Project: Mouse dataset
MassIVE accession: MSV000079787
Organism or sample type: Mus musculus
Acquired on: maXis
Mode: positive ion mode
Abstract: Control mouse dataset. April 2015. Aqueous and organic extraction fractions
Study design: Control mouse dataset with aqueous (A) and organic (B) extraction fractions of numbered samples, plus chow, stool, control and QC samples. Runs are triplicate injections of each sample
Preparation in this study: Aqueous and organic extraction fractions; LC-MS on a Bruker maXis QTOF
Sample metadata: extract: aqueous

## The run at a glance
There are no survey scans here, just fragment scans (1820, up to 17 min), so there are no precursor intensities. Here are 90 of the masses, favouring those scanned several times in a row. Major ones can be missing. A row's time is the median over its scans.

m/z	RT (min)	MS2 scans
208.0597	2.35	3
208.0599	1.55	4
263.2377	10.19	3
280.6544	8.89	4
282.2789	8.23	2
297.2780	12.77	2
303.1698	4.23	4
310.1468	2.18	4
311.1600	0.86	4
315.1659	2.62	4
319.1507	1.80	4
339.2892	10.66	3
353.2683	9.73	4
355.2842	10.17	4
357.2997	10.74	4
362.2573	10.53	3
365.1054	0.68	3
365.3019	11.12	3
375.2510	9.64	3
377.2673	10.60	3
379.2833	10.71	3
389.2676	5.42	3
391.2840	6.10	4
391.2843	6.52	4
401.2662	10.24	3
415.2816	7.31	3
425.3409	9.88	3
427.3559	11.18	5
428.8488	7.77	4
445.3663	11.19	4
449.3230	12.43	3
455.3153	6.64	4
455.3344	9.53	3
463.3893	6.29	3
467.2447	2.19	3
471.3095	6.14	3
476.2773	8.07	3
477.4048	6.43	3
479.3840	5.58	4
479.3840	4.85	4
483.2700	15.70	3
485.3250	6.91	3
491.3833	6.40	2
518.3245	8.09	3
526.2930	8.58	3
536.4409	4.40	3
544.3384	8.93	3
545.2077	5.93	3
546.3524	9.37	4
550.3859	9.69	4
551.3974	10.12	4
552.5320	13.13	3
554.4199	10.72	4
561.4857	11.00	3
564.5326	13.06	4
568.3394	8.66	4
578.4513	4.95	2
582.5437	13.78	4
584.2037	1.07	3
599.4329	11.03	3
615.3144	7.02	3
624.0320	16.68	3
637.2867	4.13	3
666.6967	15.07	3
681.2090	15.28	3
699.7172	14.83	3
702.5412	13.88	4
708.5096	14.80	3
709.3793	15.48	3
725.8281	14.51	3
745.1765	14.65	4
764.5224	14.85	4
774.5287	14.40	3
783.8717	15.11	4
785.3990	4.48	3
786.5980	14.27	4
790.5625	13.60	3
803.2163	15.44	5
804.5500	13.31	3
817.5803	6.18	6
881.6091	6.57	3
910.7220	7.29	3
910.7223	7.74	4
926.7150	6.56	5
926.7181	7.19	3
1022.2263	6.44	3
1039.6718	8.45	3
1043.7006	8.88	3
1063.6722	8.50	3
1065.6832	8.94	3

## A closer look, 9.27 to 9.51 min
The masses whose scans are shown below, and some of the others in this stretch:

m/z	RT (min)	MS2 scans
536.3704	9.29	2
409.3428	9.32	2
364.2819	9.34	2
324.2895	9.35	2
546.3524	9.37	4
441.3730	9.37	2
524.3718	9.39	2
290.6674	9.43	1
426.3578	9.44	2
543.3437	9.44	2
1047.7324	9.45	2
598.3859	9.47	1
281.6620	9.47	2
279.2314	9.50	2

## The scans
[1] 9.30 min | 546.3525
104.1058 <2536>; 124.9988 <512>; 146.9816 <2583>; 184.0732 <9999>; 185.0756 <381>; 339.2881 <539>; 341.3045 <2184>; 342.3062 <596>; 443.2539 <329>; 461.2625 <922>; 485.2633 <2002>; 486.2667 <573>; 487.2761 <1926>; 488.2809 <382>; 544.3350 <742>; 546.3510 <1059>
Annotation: Ion formula C26H54NNaO7P+; adduct and structure open. (p = 1.00). Likely class: Glycerophospholipids.
Peak formulas, by exact mass: 104.1058 C5H14NO+ | 146.9816 C2H5NaO4P+ | 339.2881 C21H39O3+ | 341.3045 C21H41O3+ | 461.2625 C21H43NaO7P+ | 487.2761 C23H45NaO7P+ | 546.3510 C26H54NNaO7P+ precursor

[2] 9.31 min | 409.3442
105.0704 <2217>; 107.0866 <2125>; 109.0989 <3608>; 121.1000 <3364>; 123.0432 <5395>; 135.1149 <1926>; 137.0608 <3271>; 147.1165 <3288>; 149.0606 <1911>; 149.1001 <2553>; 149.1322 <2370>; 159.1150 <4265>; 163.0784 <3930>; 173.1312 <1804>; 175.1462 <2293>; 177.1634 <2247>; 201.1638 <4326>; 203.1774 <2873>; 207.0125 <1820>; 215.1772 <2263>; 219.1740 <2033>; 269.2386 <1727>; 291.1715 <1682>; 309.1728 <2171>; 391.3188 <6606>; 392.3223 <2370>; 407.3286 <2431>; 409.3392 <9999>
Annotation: Low-mass fragments fit 173.1312 C13H17+, 149.1322 C11H17+, 147.1165 C11H15+, 121.1000 C9H13+, 105.0704 C8H9+.

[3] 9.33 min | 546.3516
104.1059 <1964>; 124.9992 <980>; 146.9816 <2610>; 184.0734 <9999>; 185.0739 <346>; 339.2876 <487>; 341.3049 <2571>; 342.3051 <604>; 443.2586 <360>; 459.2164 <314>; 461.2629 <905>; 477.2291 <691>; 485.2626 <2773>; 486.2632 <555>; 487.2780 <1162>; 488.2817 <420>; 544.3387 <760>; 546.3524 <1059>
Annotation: Ion formula C26H54NNaO7P+; adduct and structure open. (p = 1.00). Likely class: Glycerophospholipids.
Peak formulas, by exact mass: 104.1059 C5H14NO+ | 146.9816 C2H5NaO4P+ | 341.3049 C21H41O3+ | 461.2629 C21H43NaO7P+ | 487.2780 C23H45NaO7P+ | 546.3524 C26H54NNaO7P+ precursor

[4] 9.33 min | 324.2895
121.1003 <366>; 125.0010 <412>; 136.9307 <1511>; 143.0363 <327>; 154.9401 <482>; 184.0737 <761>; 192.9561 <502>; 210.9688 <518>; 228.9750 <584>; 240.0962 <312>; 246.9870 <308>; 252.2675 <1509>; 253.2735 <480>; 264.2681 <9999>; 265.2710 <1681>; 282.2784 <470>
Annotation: Losses from the precursor: C2H4O2 to 264.2681. Ranked ion formulas (unconfirmed): C20H38NO2+ 0.28. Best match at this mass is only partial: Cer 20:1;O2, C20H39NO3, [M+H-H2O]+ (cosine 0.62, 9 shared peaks).

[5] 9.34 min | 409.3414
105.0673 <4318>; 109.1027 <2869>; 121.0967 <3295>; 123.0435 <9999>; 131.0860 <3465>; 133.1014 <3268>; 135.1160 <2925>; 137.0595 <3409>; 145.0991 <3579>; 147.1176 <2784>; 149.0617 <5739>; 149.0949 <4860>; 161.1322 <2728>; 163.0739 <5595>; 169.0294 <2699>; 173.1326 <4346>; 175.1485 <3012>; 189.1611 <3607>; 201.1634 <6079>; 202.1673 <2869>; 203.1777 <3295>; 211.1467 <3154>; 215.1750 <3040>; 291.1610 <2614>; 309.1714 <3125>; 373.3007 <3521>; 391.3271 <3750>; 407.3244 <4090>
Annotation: Low-mass fragments fit 173.1326 C13H17+, 161.1322 C12H17+, 135.1160 C10H15+, 133.1014 C10H13+, 131.0860 C10H11+, 121.0967 C4H13N2O2+.

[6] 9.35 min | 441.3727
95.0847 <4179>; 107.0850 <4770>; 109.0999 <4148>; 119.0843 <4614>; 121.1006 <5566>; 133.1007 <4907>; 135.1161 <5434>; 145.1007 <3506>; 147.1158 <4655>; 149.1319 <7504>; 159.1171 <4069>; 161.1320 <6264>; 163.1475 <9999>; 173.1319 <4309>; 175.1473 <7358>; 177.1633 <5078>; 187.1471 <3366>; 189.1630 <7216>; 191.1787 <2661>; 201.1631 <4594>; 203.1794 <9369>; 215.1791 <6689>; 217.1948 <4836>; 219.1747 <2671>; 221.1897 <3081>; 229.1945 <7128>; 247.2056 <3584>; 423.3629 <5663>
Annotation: [M+H]+ of Soyaspongenol C (C30H48O2); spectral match. C(O)C1(C)C(O)CCC2(C)C1CCC1(C)C2CC=C2C3CC(C)(C)C=CC3(C)CCC21C. Belongs to Prenol lipids.
Peak formulas, by exact mass: 95.0847 C7H11+ | 107.0850 C8H11+ | 109.0999 C8H13+ | 119.0843 C9H11+ | 121.1006 C9H13+ | 133.1007 C10H13+ | 135.1161 C10H15+ | 145.1007 C11H13+ | 147.1158 C11H15+ | 149.1319 C11H17+ | 159.1171 C12H15+ | 161.1320 C12H17+ | 163.1475 C12H19+ | 173.1319 C13H17+ | 175.1473 C13H19+ | 177.1633 C13H21+ | 187.1471 C14H19+ | 189.1630 C14H21+ | 191.1787 C14H23+ | 201.1631 C15H21+ | 203.1794 C15H23+ | 215.1791 C16H23+ | 217.1948 C16H25+ | 219.1747 C15H23O+ | 221.1897 C15H25O+ | 229.1945 C17H25+ | 247.2056 C17H27O+ | 423.3629 C30H47O+

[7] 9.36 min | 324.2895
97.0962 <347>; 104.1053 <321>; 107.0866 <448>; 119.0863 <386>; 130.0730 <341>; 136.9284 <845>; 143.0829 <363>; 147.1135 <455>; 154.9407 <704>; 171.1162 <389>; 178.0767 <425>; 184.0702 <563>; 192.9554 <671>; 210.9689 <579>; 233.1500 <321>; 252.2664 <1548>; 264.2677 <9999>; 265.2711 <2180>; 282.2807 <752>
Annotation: Losses from the precursor: C2H4O2 to 264.2677. Ranked ion formulas (unconfirmed): C20H38NO2+ 0.28. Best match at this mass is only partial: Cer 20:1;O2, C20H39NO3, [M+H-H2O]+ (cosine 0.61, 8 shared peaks).

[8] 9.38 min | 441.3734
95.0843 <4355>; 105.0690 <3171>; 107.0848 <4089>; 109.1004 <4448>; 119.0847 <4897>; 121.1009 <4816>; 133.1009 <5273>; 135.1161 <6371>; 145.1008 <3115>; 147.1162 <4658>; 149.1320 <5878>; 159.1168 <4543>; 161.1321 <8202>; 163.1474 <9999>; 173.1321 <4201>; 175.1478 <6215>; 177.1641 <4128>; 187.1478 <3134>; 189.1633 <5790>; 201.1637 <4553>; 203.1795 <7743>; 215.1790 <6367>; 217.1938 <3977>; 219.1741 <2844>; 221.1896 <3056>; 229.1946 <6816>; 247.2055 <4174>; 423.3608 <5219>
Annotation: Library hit: Soyaspongenol C; C30H48O2; [M+H]+; CC1(C)C=CC2(C)CCC3(C)C(=CCC4C5(C)CCC(O)C(C)(CO)C5CCC43C)C2C1. Stereochemistry is not determined. Compound class: Lipids and lipid-like molecules > Prenol lipids.
Peak formulas, by exact mass: 95.0843 C7H11+ | 105.0690 C8H9+ | 107.0848 C8H11+ | 109.1004 C8H13+ | 119.0847 C9H11+ | 121.1009 C9H13+ | 133.1009 C10H13+ | 135.1161 C10H15+ | 145.1008 C11H13+ | 147.1162 C11H15+ | 149.1320 C11H17+ | 159.1168 C12H15+ | 161.1321 C12H17+ | 163.1474 C12H19+ | 173.1321 C13H17+ | 175.1478 C13H19+ | 177.1641 C13H21+ | 187.1478 C14H19+ | 189.1633 C14H21+ | 201.1637 C15H21+ | 203.1795 C15H23+ | 215.1790 C16H23+ | 217.1938 C16H25+ | 219.1741 C15H23O+ | 221.1896 C15H25O+ | 229.1946 C17H25+ | 247.2055 C17H27O+ | 423.3608 C30H47O+

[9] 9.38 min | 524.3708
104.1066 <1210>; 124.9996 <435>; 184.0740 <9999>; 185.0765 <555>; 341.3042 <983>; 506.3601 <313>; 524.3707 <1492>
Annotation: Lipid: LPC 18:0 (C26H54NO7P, [M+H]+). The spectrum gives chain length, not branching or attachment site.
Peak formulas, by exact mass: 104.1066 C5H14NO+ | 124.9996 C2H6O4P+ | 341.3042 C21H41O3+ | 524.3707 C26H55NO7P+ precursor

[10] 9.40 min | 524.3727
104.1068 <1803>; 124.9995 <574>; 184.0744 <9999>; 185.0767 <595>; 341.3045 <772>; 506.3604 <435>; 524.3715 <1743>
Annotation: Ion formula C26H55NO7P+; adduct and structure open. (p = 1.00). Likely class: Glycerophospholipids.
Peak formulas, by exact mass: 104.1068 C5H14NO+ | 124.9995 C2H6O4P+ | 341.3045 C21H41O3+ | 506.3604 C26H53NO6P+ | 524.3715 C26H55NO7P+ precursor

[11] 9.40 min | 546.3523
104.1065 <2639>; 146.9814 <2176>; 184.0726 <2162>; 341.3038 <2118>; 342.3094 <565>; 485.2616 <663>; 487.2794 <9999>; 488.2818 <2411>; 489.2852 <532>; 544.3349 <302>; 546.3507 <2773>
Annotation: Comes out with scan 9, and together they fit one molecule, C26H54NO7P, as [M+H]+ there and [M+Na]+ here. C26H54NO7P, [M+Na]+: LPC 18:0 or an isomer (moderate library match). Belongs to lysophosphatidylcholine.
Peak formulas, by exact mass: 104.1065 C5H14NO+ | 146.9814 C2H5NaO4P+ | 341.3038 C21H41O3+ | 487.2794 C23H45NaO7P+ | 546.3507 C26H54NNaO7P+ precursor

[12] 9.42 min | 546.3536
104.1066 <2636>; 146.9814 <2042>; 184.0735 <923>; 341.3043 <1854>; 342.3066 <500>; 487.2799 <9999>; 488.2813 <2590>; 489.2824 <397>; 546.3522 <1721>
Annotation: Appears at about the same time as scan 9, and the two masses fit one molecule, C26H54NO7P, as [M+H]+ there and [M+Na]+ here. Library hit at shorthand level: LPC 18:0 | C26H54NO7P | [M+Na]+. Compound class: lysophosphatidylcholine.
Peak formulas, by exact mass: 104.1066 C5H14NO+ | 146.9814 C2H5NaO4P+ | 341.3043 C21H41O3+ | 487.2799 C23H45NaO7P+ | 546.3522 C26H54NNaO7P+ precursor

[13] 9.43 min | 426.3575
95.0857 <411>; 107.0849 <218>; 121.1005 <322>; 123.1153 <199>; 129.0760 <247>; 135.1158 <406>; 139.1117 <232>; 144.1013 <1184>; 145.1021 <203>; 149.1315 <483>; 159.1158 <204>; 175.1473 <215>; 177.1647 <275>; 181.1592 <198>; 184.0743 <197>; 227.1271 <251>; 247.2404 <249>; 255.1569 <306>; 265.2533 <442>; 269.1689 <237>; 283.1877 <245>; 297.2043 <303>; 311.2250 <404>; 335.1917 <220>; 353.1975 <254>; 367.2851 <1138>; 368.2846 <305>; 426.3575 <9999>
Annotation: Ion formula C25H48NO4+; adduct and structure open. (p = 1.00). Likely class: Fatty Acyls.
Peak formulas, by exact mass: 95.0857 C7H11+ | 107.0849 C8H11+ | 121.1005 C9H13+ | 123.1153 C9H15+ | 135.1158 C10H15+ | 139.1117 C9H15O+ | 144.1013 C7H14NO2+ | 149.1315 C11H17+ | 159.1158 C12H15+ | 175.1473 C13H19+ | 227.1271 C12H19O4+ | 247.2404 C18H31+ | 255.1569 C14H23O4+ | 283.1877 C16H27O4+ | 297.2043 C17H29O4+ | 426.3575 C25H48NO4+ precursor

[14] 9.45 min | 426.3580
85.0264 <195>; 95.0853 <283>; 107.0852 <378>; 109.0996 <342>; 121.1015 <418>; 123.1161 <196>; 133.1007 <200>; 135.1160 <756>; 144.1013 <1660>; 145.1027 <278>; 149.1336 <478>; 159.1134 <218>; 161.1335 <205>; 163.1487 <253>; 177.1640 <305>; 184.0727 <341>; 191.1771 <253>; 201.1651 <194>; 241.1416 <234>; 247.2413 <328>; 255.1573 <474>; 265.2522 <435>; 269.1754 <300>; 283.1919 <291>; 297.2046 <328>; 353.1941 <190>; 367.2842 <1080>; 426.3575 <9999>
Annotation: Ion formula C25H48NO4+; adduct and structure open. (p = 1.00). Likely class: Fatty Acyls.
Peak formulas, by exact mass: 95.0853 C7H11+ | 107.0852 C8H11+ | 121.1015 C9H13+ | 123.1161 C9H15+ | 133.1007 C10H13+ | 135.1160 C10H15+ | 144.1013 C7H14NO2+ | 177.1640 C13H21+ | 241.1416 C13H21O4+ | 247.2413 C18H31+ | 255.1573 C14H23O4+ | 265.2522 C18H33O+ | 297.2046 C17H29O4+ | 367.2842 C22H39O4+ | 426.3575 C25H48NO4+ precursor

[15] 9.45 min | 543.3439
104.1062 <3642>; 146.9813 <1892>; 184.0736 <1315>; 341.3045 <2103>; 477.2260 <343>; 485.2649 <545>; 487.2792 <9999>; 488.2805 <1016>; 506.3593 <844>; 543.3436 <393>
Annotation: Losses from the precursor: C4H8 to 487.2792. Low-mass fragments fit 104.1062 C5H14NO+.

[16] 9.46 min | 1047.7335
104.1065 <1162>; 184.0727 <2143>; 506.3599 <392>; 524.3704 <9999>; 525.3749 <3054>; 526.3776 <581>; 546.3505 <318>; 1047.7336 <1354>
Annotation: Comes out with scan 9, and the two masses fit one molecule, C26H54NO7P, as [M+H]+ there and [2M+H]+ here. That would make the ion C52H109N2O14P2+.

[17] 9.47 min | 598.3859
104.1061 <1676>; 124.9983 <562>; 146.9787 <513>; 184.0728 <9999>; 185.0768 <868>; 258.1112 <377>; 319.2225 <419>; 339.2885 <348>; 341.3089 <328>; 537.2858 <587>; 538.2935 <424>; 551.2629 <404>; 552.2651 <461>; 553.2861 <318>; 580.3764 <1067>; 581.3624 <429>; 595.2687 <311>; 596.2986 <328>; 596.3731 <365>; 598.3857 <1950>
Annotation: Low-mass fragments fit 104.1061 C5H14NO+. Ranked ion formulas (unconfirmed): C31H56N3O6S+ 0.09.

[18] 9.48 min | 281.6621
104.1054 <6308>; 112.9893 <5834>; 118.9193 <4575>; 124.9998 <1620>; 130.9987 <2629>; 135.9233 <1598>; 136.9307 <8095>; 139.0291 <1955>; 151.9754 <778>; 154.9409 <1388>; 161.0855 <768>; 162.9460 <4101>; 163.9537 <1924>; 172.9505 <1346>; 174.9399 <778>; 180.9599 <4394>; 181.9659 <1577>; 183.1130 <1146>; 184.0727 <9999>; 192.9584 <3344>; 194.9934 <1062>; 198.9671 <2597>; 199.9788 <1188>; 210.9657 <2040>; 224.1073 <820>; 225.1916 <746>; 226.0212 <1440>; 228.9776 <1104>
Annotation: Reads as inorganic or metal-containing ion. This scan alone may not settle the call. (p = 0.77)

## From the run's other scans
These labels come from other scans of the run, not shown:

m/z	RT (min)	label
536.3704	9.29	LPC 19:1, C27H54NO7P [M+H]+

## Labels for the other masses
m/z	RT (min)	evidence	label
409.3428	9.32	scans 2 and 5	unlabelled
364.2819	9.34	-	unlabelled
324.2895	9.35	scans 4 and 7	unlabelled
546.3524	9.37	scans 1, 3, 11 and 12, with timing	probably [M+Na]+ of the molecule that gives 524.3718 (LPC 18:0)
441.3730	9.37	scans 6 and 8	putatively Soyaspongenol C, C30H48O2 [M+H]+
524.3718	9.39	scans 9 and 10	LPC 18:0, C26H54NO7P [M+H]+
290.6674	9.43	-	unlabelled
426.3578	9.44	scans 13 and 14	C25H48NO4+
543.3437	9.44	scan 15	unlabelled
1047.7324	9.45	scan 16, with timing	probably [2M+H]+ of the molecule that gives 524.3718 (LPC 18:0)
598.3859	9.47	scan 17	unlabelled
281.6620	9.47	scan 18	probably an inorganic or metal-containing ion
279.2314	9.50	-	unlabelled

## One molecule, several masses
- At 9.39 min, 3 masses probably come from one molecule, LPC 18:0 (C26H54NO7P): 524.3718 [M+H]+, 546.3524 [M+Na]+ and 1047.7324 [2M+H]+.